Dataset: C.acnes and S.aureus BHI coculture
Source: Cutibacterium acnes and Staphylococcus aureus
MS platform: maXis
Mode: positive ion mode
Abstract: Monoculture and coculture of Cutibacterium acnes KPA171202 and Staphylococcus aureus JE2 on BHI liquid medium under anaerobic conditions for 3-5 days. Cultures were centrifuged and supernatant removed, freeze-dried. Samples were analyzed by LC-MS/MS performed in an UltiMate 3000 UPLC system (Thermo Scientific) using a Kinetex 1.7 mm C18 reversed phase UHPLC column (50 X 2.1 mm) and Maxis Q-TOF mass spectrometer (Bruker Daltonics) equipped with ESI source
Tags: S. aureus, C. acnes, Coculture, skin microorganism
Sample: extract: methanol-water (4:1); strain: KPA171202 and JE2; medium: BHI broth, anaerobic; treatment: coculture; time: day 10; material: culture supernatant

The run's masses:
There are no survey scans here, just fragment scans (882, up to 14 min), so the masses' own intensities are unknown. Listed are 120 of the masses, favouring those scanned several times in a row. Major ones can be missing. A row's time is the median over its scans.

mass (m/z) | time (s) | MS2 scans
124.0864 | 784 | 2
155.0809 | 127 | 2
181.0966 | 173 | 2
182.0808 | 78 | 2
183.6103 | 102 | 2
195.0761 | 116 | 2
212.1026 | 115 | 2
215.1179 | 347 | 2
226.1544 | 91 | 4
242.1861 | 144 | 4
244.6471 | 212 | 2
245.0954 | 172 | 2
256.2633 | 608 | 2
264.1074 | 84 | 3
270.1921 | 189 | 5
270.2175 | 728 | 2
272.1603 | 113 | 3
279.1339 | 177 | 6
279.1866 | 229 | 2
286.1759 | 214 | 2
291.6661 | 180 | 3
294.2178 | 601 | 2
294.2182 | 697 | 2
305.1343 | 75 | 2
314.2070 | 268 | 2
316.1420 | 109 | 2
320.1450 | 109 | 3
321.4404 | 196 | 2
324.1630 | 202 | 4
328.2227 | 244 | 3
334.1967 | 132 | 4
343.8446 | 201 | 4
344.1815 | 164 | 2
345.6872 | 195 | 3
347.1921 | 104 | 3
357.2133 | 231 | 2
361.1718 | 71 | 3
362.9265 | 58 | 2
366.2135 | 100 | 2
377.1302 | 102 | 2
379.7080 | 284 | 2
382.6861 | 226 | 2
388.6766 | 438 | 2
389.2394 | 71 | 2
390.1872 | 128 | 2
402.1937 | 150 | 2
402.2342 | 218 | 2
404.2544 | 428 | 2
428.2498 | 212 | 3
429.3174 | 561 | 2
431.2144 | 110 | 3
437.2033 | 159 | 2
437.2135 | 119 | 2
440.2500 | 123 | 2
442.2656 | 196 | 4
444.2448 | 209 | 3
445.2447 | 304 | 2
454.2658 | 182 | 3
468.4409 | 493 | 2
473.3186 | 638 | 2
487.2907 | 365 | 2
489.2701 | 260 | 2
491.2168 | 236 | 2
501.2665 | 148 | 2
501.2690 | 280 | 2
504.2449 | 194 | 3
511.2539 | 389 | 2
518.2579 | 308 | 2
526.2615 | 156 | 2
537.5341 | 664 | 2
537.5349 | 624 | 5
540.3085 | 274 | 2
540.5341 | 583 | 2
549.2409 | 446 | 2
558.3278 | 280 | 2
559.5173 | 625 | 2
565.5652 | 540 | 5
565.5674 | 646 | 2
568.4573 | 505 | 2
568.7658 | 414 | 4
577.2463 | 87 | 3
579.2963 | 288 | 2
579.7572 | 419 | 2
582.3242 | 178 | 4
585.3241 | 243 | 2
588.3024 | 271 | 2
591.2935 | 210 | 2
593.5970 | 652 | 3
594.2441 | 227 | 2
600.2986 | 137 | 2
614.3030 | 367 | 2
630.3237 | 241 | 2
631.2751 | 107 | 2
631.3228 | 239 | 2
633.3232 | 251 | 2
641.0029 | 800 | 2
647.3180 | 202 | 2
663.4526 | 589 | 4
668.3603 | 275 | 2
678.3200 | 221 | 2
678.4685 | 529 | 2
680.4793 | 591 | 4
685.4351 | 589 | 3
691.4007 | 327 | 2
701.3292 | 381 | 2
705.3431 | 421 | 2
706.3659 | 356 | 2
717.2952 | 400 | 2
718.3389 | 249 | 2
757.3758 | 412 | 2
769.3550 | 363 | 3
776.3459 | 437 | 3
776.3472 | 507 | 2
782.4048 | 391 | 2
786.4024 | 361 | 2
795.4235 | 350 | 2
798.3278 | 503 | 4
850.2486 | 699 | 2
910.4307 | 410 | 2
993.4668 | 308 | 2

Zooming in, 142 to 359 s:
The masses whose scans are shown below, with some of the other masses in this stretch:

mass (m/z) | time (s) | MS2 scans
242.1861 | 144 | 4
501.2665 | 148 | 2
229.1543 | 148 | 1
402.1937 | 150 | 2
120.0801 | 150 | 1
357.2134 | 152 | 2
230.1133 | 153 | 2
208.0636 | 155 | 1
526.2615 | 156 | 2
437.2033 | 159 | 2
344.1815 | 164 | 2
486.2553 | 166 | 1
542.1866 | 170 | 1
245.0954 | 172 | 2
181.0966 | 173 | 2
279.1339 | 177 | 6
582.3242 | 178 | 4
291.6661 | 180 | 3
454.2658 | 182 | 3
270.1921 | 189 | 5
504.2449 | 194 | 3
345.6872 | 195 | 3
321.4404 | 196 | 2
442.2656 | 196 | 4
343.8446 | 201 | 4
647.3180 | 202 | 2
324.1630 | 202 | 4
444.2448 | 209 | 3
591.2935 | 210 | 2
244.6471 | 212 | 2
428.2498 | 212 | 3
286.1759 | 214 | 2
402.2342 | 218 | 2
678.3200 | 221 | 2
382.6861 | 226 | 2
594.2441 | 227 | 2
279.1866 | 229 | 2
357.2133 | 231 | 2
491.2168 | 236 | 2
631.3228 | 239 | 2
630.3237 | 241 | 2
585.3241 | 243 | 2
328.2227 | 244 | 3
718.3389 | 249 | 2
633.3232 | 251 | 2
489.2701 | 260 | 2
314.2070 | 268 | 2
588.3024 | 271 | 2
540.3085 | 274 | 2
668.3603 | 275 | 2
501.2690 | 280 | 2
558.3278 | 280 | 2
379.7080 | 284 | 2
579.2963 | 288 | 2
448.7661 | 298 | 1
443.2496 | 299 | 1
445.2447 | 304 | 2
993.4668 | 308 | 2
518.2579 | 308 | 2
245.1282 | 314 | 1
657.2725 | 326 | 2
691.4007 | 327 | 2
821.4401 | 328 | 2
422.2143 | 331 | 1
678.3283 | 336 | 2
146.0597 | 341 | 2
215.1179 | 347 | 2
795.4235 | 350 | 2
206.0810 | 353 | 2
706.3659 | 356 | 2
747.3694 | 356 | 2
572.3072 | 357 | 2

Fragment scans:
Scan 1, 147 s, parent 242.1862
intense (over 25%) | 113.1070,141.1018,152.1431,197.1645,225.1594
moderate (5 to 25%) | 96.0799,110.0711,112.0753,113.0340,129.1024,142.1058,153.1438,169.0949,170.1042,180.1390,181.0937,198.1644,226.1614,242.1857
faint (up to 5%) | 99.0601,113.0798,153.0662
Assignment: Likely formula C12H23N3O2 ([M+H]+, ion C12H24N3O2+). (p = 0.84).
Annotated peaks: 96.0799 C6H10N+; 110.0711 C5H8N3+; 112.0753 C6H10NO+; 113.0340 C4H5N2O2+; 113.1070 C6H13N2+; 129.1024 C6H13N2O+; 141.1018 C7H13N2O+; 152.1431 C10H18N+ loss of C2H6N2O2; 197.1645 C11H21N2O+ loss of CH3NO; 225.1594 C12H21N2O2+ loss of NH3; 242.1857 precursor
Candidates for C12H23N3O2 [M+H]+, with the chance of each: 3-(4-aminobutyl)-6-(2-methylpropyl)piperazine-2,5-dione, CC(C)CC1NC(=O)C(CCCCN)NC1=O: 0.25; 3-(4-aminobutyl)-6-[(2S)-butan-2-yl]piperazine-2,5-dione, CCC(C)C1NC(=O)C(CCCCN)NC1=O (in silico): 0.06; something else: 0.69

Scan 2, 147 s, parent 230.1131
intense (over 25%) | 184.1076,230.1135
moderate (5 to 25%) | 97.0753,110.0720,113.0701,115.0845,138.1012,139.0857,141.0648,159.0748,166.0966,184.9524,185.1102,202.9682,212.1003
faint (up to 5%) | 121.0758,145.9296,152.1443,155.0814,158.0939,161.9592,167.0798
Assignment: Likely formula C9H15N3O4 ([M+H]+, ion C9H16N3O4+). (p = 0.91). Likely class: Carboxylic acids and derivatives.
Annotated peaks: 97.0753 C5H9N2+; 113.0701 C5H9N2O+; 138.1012 C7H12N3+ loss of C2H4O4; 139.0857 C7H11N2O+ loss of C2H5NO3; 141.0648 C6H9N2O2+ loss of C3H7NO2; 155.0814 C7H11N2O2+ loss of C2H5NO2; 159.0748 C6H11N2O3+ loss of C3H5NO; 166.0966 C8H12N3O+ loss of CH2O2 + H2O; 184.1076 C8H14N3O2+ loss of CH2O2; 230.1135 precursor

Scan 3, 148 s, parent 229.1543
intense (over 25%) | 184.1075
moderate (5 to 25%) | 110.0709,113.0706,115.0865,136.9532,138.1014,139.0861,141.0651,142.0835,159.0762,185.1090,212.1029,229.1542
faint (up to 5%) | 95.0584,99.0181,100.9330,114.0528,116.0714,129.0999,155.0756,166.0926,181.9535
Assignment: The ion is C11H21N2O3+. Possibly formed in the source. Much of the strong signal is not assigned to this ion.

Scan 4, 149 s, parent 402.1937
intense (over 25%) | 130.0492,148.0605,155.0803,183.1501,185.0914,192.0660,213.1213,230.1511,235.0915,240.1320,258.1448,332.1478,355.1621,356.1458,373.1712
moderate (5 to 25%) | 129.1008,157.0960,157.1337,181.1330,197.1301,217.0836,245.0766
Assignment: By mass alone: 130.0492 C5H8NO3+. No confident formula. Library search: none.

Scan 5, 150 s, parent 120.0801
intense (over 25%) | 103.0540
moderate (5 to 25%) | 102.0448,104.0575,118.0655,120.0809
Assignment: The ion is C8H10N+. (p = 0.92).
Annotated peaks: 103.0540 C8H7+ loss of NH3; 120.0809 precursor

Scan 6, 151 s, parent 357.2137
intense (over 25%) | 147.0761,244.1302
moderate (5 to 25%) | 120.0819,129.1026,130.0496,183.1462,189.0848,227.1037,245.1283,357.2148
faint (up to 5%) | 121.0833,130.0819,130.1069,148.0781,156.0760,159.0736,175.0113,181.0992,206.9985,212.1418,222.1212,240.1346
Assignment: Tentatively Ile-Pro-Gln, CCC(C)C(N)C(=O)N1CCCC1C(=O)NC(CCC(N)=O)C(=O)O or a related isomer (C16H28N4O5, [M+H]+). (p = 0.52).
Annotated peaks: 129.1026 C6H13N2O+; 130.0496 C5H8NO3+; 147.0761 C5H11N2O3+; 227.1037 C13H13N3O+•; 245.1283 C14H17N2O2+; 357.2148 precursor
Candidates for C16H28N4O5 [M+H]+, with the chance of each: Ile-Pro-Gln, CCC(C)C(N)C(=O)N1CCCC1C(=O)NC(CCC(N)=O)C(=O)O: 0.38; Leu-Pro-Gln, CC(C)CC(N)C(=O)N1CCCC1C(=O)NC(CCC(N)=O)C(=O)O: 0.20; something else: 0.42

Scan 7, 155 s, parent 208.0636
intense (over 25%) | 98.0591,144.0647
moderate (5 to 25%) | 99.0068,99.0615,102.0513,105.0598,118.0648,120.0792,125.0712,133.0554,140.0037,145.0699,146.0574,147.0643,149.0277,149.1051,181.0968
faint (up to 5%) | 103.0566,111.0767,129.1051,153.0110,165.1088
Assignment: Likely formula C7H13NO4S ([M+H]+, ion C7H14NO4S+). (p = 0.96).
Annotated peaks: 98.0591 C5H8NO+; 99.0068 C4H3O3+; 103.0566 C5H11S+; 144.0647 C6H10NO3+ loss of CH4OS; 147.0643 C6H11O4+ loss of CH3NS
Candidates for C7H13NO4S [M+H]+, with the chance of each: N-Acetylmethionine sulfoxide, CC(=O)NC(CCS(C)=O)C(=O)O: 0.40; something else: 0.60

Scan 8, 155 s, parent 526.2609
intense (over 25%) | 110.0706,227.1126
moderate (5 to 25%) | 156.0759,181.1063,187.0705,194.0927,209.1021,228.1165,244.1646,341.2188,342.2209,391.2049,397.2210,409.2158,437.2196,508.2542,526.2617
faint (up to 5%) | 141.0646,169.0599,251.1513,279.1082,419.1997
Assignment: Tentatively CC(C)CC(NC(=O)CNC(=O)C(N)CCC(=O)O)C(=O)NC(Cc1cnc[nH]1)C(=O)NC(C)C(=O)O or a related isomer (C22H35N7O8, [M+H]+). (p = 0.52). Likely class: Polypeptides.
Annotated peaks: 110.0706 C5H8N3+; 141.0646 C6H9N2O2+; 156.0759 C6H10N3O2+; 169.0599 C7H9N2O3+; 181.1063 C7H17O5+; 187.0705 C7H11N2O4+; 209.1021 C9H13N4O2+; 227.1126 C9H15N4O3+; 244.1646 C11H22N3O3+; 279.1082 C12H15N4O4+; 391.2049 C17H31N2O8+; 409.2158 C18H29N6O5+; 526.2617 precursor
Candidates for C22H35N7O8 [M+H]+, with the chance of each: CC(C)CC(NC(=O)CNC(=O)C(N)CCC(=O)O)C(=O)NC(Cc1cnc[nH]1)C(=O)NC(C)C(=O)O: 0.24; CCC(C)C(NC(=O)CNC(=O)C(N)CCC(=O)O)C(=O)NC(Cc1cnc[nH]1)C(=O)NC(C)C(=O)O (in silico): 0.03; something else: 0.73

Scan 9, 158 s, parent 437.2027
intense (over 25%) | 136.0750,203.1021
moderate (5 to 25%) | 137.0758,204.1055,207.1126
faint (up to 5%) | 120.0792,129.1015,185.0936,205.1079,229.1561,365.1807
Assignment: Likely formula C20H28N4O7 ([M+H]+, ion C20H29N4O7+). (p = 0.93).
Annotated peaks: 136.0750 C8H10NO+; 203.1021 C8H15N2O4+; 207.1126 C11H15N2O2+
Candidates for C20H28N4O7 [M+H]+, with the chance of each: CC(N)C(=O)NC(Cc1ccc(O)cc1)C(=O)N1CCCC1C(=O)NC(CO)C(=O)O (in silico): 0.21; something else: 0.79

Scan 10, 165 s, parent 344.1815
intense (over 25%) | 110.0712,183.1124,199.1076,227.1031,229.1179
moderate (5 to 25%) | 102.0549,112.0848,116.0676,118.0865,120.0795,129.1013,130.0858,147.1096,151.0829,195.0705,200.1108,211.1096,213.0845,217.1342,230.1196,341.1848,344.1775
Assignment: Likely formula C15H25N3O6 ([M+H]+, ion C15H26N3O6+). (p = 0.90). Likely class: Carboxylic acids and derivatives.
Annotated peaks: 102.0549 C4H8NO2+; 110.0712 C5H8N3+; 118.0865 C5H12NO2+; 120.0795 C8H10N+; 129.1013 C6H13N2O+; 130.0858 C6H12NO2+; 183.1124 C9H15N2O2+; 199.1076 C9H15N2O3+; 229.1179 C10H17N2O4+; 344.1775 precursor

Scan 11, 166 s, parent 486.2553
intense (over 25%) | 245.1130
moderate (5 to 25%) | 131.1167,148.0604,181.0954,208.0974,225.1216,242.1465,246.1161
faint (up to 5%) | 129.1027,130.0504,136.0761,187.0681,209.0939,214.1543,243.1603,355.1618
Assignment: The ion is C21H36N5O8+. (p = 1.00).
Annotated peaks: 131.1167 C6H15N2O+; 181.0954 C9H13N2O2+; 225.1216 C11H17N2O3+; 245.1130 C10H17N2O5+

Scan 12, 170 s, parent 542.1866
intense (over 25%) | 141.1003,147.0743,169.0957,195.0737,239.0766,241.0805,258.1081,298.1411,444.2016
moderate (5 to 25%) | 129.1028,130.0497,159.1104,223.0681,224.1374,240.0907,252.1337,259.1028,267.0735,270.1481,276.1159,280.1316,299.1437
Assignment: Likely formula C18H32N5O12P ([M+H]+, ion C18H33N5O12P+). (p = 0.95).
Annotated peaks: 130.0497 C5H8NO3+; 169.0957 C8H13N2O2+; 224.1374 C11H18N3O2+; 239.0766 C9H11N4O4+; 240.0907 C12H17O3P+•; 241.0805 C10H13N2O5+; 259.1028 C9H15N4O5+; 267.0735 C8H16N2O6P+

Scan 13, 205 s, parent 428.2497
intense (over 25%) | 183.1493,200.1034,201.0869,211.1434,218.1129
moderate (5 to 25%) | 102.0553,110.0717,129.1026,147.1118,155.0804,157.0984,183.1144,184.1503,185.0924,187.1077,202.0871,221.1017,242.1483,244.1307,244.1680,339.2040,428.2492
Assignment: Tentatively CCC(C)C(NC(=O)C1CCCN1)C(=O)NC(CCC(N)=O)C(=O)NC(C)C(=O)O or a related isomer (C19H33N5O6, [M+H]+). (p = 0.51).
Annotated peaks: 102.0553 C4H8NO2+; 129.1026 C6H13N2O+; 147.1118 C6H15N2O2+; 155.0804 C7H11N2O2+; 183.1493 C10H19N2O+; 187.1077 C8H15N2O3+; 201.0869 C8H13N2O4+; 211.1434 C11H19N2O2+; 218.1129 C8H16N3O4+; 242.1483 C11H20N3O3+; 244.1680 C16H22NO+; 428.2492 precursor
Candidates for C19H33N5O6 [M+H]+, with the chance of each: CCC(C)C(NC(=O)C1CCCN1)C(=O)NC(CCC(N)=O)C(=O)NC(C)C(=O)O: 0.18; CC(C)CC(NC(=O)C1CCCN1)C(=O)NC(CCC(N)=O)C(=O)NC(C)C(=O)O: 0.11; something else: 0.71

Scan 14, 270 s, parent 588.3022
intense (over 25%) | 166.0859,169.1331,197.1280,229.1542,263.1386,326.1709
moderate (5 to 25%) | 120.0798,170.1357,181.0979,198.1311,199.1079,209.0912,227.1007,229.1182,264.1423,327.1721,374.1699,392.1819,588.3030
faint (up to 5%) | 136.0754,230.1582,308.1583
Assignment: [M+H]+ of C29H41N5O8; probably CC(C)C(NC(=O)C1CCCN1)C(=O)NC(CCC(=O)O)C(=O)N1CCCC1C(=O)NC(Cc1ccccc1)C(=O)O or a near isomer. (p = 0.79). Likely class: Polypeptides.
Annotated peaks: 120.0798 C8H10N+; 136.0754 C8H10NO+; 166.0859 C9H12NO2+; 169.1331 C9H17N2O+; 197.1280 C10H17N2O2+; 209.0912 C10H13N2O3+; 229.1182 C10H17N2O4+; 229.1542 C11H21N2O3+; 263.1386 C14H19N2O3+; 308.1583 C15H22N3O4+; 374.1699 C19H24N3O5+; 588.3030 precursor

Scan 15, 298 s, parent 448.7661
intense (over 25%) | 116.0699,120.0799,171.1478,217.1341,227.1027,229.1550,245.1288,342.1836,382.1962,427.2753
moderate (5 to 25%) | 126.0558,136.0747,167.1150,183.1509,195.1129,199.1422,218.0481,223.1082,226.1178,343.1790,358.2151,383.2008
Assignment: By mass alone: 120.0799 C8H10N+, 116.0699 C5H10NO2+. Commonly read as 120.0799 (phenylalanine immonium), though other structures fit. No confident formula. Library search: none.

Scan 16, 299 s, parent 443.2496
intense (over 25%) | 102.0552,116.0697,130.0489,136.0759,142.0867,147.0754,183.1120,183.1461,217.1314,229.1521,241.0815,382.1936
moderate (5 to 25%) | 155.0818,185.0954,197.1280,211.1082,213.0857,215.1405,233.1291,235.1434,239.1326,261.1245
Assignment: By mass alone: 147.0754 C5H11N2O3+, 130.0489 C5H8NO3+, 116.0697 C5H10NO2+, 102.0552 C4H8NO2+. No confident formula. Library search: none.

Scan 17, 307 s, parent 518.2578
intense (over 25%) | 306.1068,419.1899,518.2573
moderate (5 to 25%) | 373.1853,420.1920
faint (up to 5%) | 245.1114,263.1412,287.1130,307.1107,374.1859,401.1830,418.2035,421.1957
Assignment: Likely formula C23H37N5O7 ([M+Na]+, ion C23H37N5NaO7+). (p = 0.96).
Annotated peaks: 306.1068 C14H16N3O5+; 518.2573 precursor
Candidates for C23H37N5O7 [M+Na]+, with the chance of each: CCC(C)C(NC(=O)C1CCCN1C(=O)CNC(=O)C1CCC(=O)N1)C(=O)NC(C(=O)O)C(C)C (in silico): 0.15; CC(C)CC(NC(=O)C1CCCN1C(=O)CNC(=O)C1CCC(=O)N1)C(=O)NC(C(=O)O)C(C)C (in silico): 0.07; something else: 0.78

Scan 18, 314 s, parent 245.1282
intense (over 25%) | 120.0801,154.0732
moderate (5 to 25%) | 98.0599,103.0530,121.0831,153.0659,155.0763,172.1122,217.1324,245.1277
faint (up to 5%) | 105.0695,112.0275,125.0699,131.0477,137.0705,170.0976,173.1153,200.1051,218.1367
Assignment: The ion is C14H17N2O2+. (p = 1.00). Likely class: Carboxylic acids and derivatives.
Annotated peaks: 98.0599 C5H8NO+; 103.0530 C8H7+; 120.0801 C8H10N+; 153.0659 C7H9N2O2+ loss of C7H8; 154.0732 C7H10N2O2+•; 172.1122 C12H14N+ loss of C2H3NO2; 217.1324 C13H17N2O+ loss of CO; 245.1277 precursor

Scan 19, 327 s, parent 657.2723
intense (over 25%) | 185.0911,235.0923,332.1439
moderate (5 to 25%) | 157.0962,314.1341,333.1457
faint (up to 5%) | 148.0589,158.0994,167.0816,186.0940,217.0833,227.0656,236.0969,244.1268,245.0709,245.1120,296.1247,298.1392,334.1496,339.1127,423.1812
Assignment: The ion is C27H41N6O13+. (p = 0.96).
Annotated peaks: 157.0962 C7H13N2O2+; 185.0911 C8H13N2O3+; 298.1392 C13H20N3O5+; 314.1341 C13H20N3O6+; 332.1439 C13H22N3O7+

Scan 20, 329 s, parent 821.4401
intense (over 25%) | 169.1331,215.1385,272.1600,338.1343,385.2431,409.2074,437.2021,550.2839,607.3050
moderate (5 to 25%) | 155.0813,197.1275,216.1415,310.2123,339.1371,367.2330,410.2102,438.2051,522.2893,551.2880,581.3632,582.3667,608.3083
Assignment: Likely formula C38H60N8O12 ([M+H]+, ion C38H61N8O12+). (p = 0.93).
Annotated peaks: 155.0813 C7H11N2O2+; 169.1331 C9H17N2O+; 197.1275 C10H17N2O2+; 215.1385 C10H19N2O3+; 607.3050 C28H43N6O9+
Candidates for C38H60N8O12 [M+H]+, with the chance of each: CC(C)CC(NC(=O)C(NC(=O)C1CCCN1C(=O)C(CCC(=O)O)NC(=O)C1CCC(=O)N1)C(C)C)C(=O)NCC(=O)N1CCCC1C(=O)NC(C(=O)O)C(C)C (in silico): 0.20; something else: 0.80

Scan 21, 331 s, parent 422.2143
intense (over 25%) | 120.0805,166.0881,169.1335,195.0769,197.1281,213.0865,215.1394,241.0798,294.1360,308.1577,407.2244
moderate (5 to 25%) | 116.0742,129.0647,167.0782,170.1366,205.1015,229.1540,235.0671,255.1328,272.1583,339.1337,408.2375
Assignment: By mass alone: 169.1335 C9H17N2O+, 129.0647 C5H9N2O2+, 120.0805 C8H10N+. Commonly read as 120.0805 (phenylalanine immonium), though other structures fit. No confident formula. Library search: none.

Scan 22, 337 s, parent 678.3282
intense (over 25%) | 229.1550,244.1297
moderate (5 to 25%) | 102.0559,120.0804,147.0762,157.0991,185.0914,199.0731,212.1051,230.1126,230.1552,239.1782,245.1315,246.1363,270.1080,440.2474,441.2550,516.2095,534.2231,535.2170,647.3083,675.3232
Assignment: By mass alone: 147.0762 C5H11N2O3+, 120.0804 C8H10N+. No confident formula. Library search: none.

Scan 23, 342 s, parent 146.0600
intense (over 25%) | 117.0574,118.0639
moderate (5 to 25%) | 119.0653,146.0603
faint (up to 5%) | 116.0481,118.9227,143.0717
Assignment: The ion is C9H8NO+. (p = 1.00).
Annotated peaks: 117.0574 C8H7N+•; 118.0639 C8H8N+ loss of CO; 146.0603 precursor

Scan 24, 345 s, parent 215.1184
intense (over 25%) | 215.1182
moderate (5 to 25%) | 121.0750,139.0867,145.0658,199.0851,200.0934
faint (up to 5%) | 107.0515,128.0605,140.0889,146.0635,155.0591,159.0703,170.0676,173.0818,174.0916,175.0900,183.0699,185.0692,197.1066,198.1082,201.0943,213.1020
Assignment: Likely formula C13H14N2O ([M+H]+, ion C13H15N2O+). (p = 0.91).
Annotated peaks: 121.0750 C7H9N2+ loss of C6H6O; 128.0605 C10H8+•; 139.0867 C7H11N2O+ loss of C6H4; 155.0591 C10H7N2+ loss of C3H8O; 173.0818 C11H11NO+•; 185.0692 C11H9N2O+ loss of C2H6; 197.1066 C13H13N2+ loss of H2O; 199.0851 C12H11N2O+ loss of CH4; 200.0934 C12H12N2O+•; 215.1182 precursor

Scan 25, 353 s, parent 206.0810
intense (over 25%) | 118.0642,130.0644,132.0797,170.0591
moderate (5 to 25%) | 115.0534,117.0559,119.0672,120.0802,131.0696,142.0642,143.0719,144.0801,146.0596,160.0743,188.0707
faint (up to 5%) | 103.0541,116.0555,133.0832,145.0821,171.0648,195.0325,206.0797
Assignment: Neutral formula C11H11NO3 ([M+H]+); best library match Indolelactic acid, SMILES O=C(O)C(O)Cc1c[nH]c2ccccc12.
Annotated peaks: 103.0541 C8H7+; 115.0534 C9H7+ loss of C2H5NO3; 118.0642 C8H8N+ from *c1c[nH]c2ccccc12; 130.0644 C9H8N+ indolylmethyl (quinolinium); 132.0797 C9H10N+ from *Cc1c[nH]c2ccccc12; 142.0642 C10H8N+ loss of CH2O2 + H2O; 143.0719 C10H9N+•; 144.0801 C10H10N+ loss of CH2O3; 146.0596 C9H8NO+ loss of C2H4O2; 160.0743 C10H10NO+ loss of CH2O2; 170.0591 C11H8NO+ loss of 2 H2O; 188.0707 C11H10NO2+ loss of H2O; 206.0797 precursor

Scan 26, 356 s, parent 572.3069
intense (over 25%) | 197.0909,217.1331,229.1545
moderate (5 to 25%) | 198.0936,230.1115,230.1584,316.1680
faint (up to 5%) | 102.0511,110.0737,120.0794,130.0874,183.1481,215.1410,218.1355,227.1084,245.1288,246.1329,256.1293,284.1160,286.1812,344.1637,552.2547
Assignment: Likely formula C29H41N5O7 ([M+H]+, ion C29H42N5O7+). (p = 0.96).
Annotated peaks: 120.0794 C8H10N+; 183.1481 C10H19N2O+; 197.0909 C9H13N2O3+; 217.1331 C13H17N2O+; 229.1545 C11H21N2O3+; 230.1115 C9H16N3O4+; 316.1680 C22H22NO+

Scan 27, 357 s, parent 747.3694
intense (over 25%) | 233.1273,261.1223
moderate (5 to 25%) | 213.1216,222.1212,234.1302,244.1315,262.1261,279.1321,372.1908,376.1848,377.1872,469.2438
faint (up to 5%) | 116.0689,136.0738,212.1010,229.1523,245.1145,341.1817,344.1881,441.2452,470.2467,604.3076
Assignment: Likely formula C39H50N6O9 ([M+H]+, ion C39H51N6O9+). (p = 0.95).
Annotated peaks: 213.1216 C10H17N2O3+; 233.1273 C13H17N2O2+; 244.1315 C15H18NO2+; 261.1223 C14H17N2O3+; 279.1321 C14H19N2O4+; 372.1908 C20H26N3O4+; 376.1848 C19H26N3O5+

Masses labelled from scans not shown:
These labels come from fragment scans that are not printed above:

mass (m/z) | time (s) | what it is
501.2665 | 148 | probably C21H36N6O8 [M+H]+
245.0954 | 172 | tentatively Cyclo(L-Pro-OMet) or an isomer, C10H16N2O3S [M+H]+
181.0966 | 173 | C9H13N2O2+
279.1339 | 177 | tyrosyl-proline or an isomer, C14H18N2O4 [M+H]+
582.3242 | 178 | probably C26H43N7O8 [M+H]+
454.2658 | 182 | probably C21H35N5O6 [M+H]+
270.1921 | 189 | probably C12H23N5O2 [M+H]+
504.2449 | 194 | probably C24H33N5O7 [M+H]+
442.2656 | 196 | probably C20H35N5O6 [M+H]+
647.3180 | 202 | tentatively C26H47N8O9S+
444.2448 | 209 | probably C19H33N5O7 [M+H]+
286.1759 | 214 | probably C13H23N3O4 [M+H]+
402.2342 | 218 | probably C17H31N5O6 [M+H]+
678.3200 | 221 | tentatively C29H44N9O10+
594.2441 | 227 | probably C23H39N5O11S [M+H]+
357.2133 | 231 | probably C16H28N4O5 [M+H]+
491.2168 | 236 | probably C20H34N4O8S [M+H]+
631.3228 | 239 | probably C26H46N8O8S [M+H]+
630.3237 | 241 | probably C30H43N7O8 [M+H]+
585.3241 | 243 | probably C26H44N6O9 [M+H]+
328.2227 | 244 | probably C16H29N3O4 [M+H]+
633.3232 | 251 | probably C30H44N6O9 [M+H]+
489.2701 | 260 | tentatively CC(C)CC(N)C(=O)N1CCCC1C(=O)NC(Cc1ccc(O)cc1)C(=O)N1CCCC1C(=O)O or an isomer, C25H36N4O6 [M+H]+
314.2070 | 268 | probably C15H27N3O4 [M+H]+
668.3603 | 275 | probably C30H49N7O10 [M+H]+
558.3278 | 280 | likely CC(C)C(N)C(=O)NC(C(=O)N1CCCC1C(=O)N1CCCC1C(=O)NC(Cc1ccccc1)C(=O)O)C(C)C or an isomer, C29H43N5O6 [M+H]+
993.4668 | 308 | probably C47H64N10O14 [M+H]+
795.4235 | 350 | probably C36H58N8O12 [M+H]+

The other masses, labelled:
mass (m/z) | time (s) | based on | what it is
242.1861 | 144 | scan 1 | probably C12H23N3O2 [M+H]+
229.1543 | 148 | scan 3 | probably C11H21N2O3+ (the spectrum may be mixed)
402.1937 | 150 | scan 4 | unknown
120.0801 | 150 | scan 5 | C8H10N+
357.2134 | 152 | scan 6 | tentatively Ile-Pro-Gln or an isomer, C16H28N4O5 [M+H]+
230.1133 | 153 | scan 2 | probably C9H15N3O4 [M+H]+
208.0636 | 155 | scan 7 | probably C7H13NO4S [M+H]+
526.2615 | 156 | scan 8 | tentatively CC(C)CC(NC(=O)CNC(=O)C(N)CCC(=O)O)C(=O)NC(Cc1cnc[nH]1)C(=O)NC(C)C(=O)O or an isomer, C22H35N7O8 [M+H]+
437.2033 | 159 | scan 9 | probably C20H28N4O7 [M+H]+
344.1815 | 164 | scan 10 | probably C15H25N3O6 [M+H]+
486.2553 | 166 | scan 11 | C21H36N5O8+
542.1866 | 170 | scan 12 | probably C18H32N5O12P [M+H]+
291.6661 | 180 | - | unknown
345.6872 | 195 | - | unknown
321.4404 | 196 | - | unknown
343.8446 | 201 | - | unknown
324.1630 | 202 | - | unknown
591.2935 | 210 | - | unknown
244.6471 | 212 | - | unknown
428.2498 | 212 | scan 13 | tentatively CCC(C)C(NC(=O)C1CCCN1)C(=O)NC(CCC(N)=O)C(=O)NC(C)C(=O)O or an isomer, C19H33N5O6 [M+H]+
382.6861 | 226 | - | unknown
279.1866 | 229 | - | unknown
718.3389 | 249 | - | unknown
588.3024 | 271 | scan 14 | likely CC(C)C(NC(=O)C1CCCN1)C(=O)NC(CCC(=O)O)C(=O)N1CCCC1C(=O)NC(Cc1ccccc1)C(=O)O or an isomer, C29H41N5O8 [M+H]+
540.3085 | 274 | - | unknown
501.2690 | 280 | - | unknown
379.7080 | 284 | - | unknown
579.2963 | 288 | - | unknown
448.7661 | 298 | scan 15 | unknown
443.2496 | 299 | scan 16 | unknown
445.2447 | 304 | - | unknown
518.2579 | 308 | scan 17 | probably C23H37N5O7 [M+Na]+
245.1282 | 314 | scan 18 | C14H17N2O2+
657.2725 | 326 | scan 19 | C27H41N6O13+
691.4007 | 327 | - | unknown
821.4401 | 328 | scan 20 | probably C38H60N8O12 [M+H]+
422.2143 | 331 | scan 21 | unknown
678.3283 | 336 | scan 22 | unknown
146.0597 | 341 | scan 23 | C9H8NO+
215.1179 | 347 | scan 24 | probably C13H14N2O [M+H]+
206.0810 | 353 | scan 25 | putatively Indolelactic acid, C11H11NO3 [M+H]+
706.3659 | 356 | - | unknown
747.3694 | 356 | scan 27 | probably C39H50N6O9 [M+H]+
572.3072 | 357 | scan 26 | probably C29H41N5O7 [M+H]+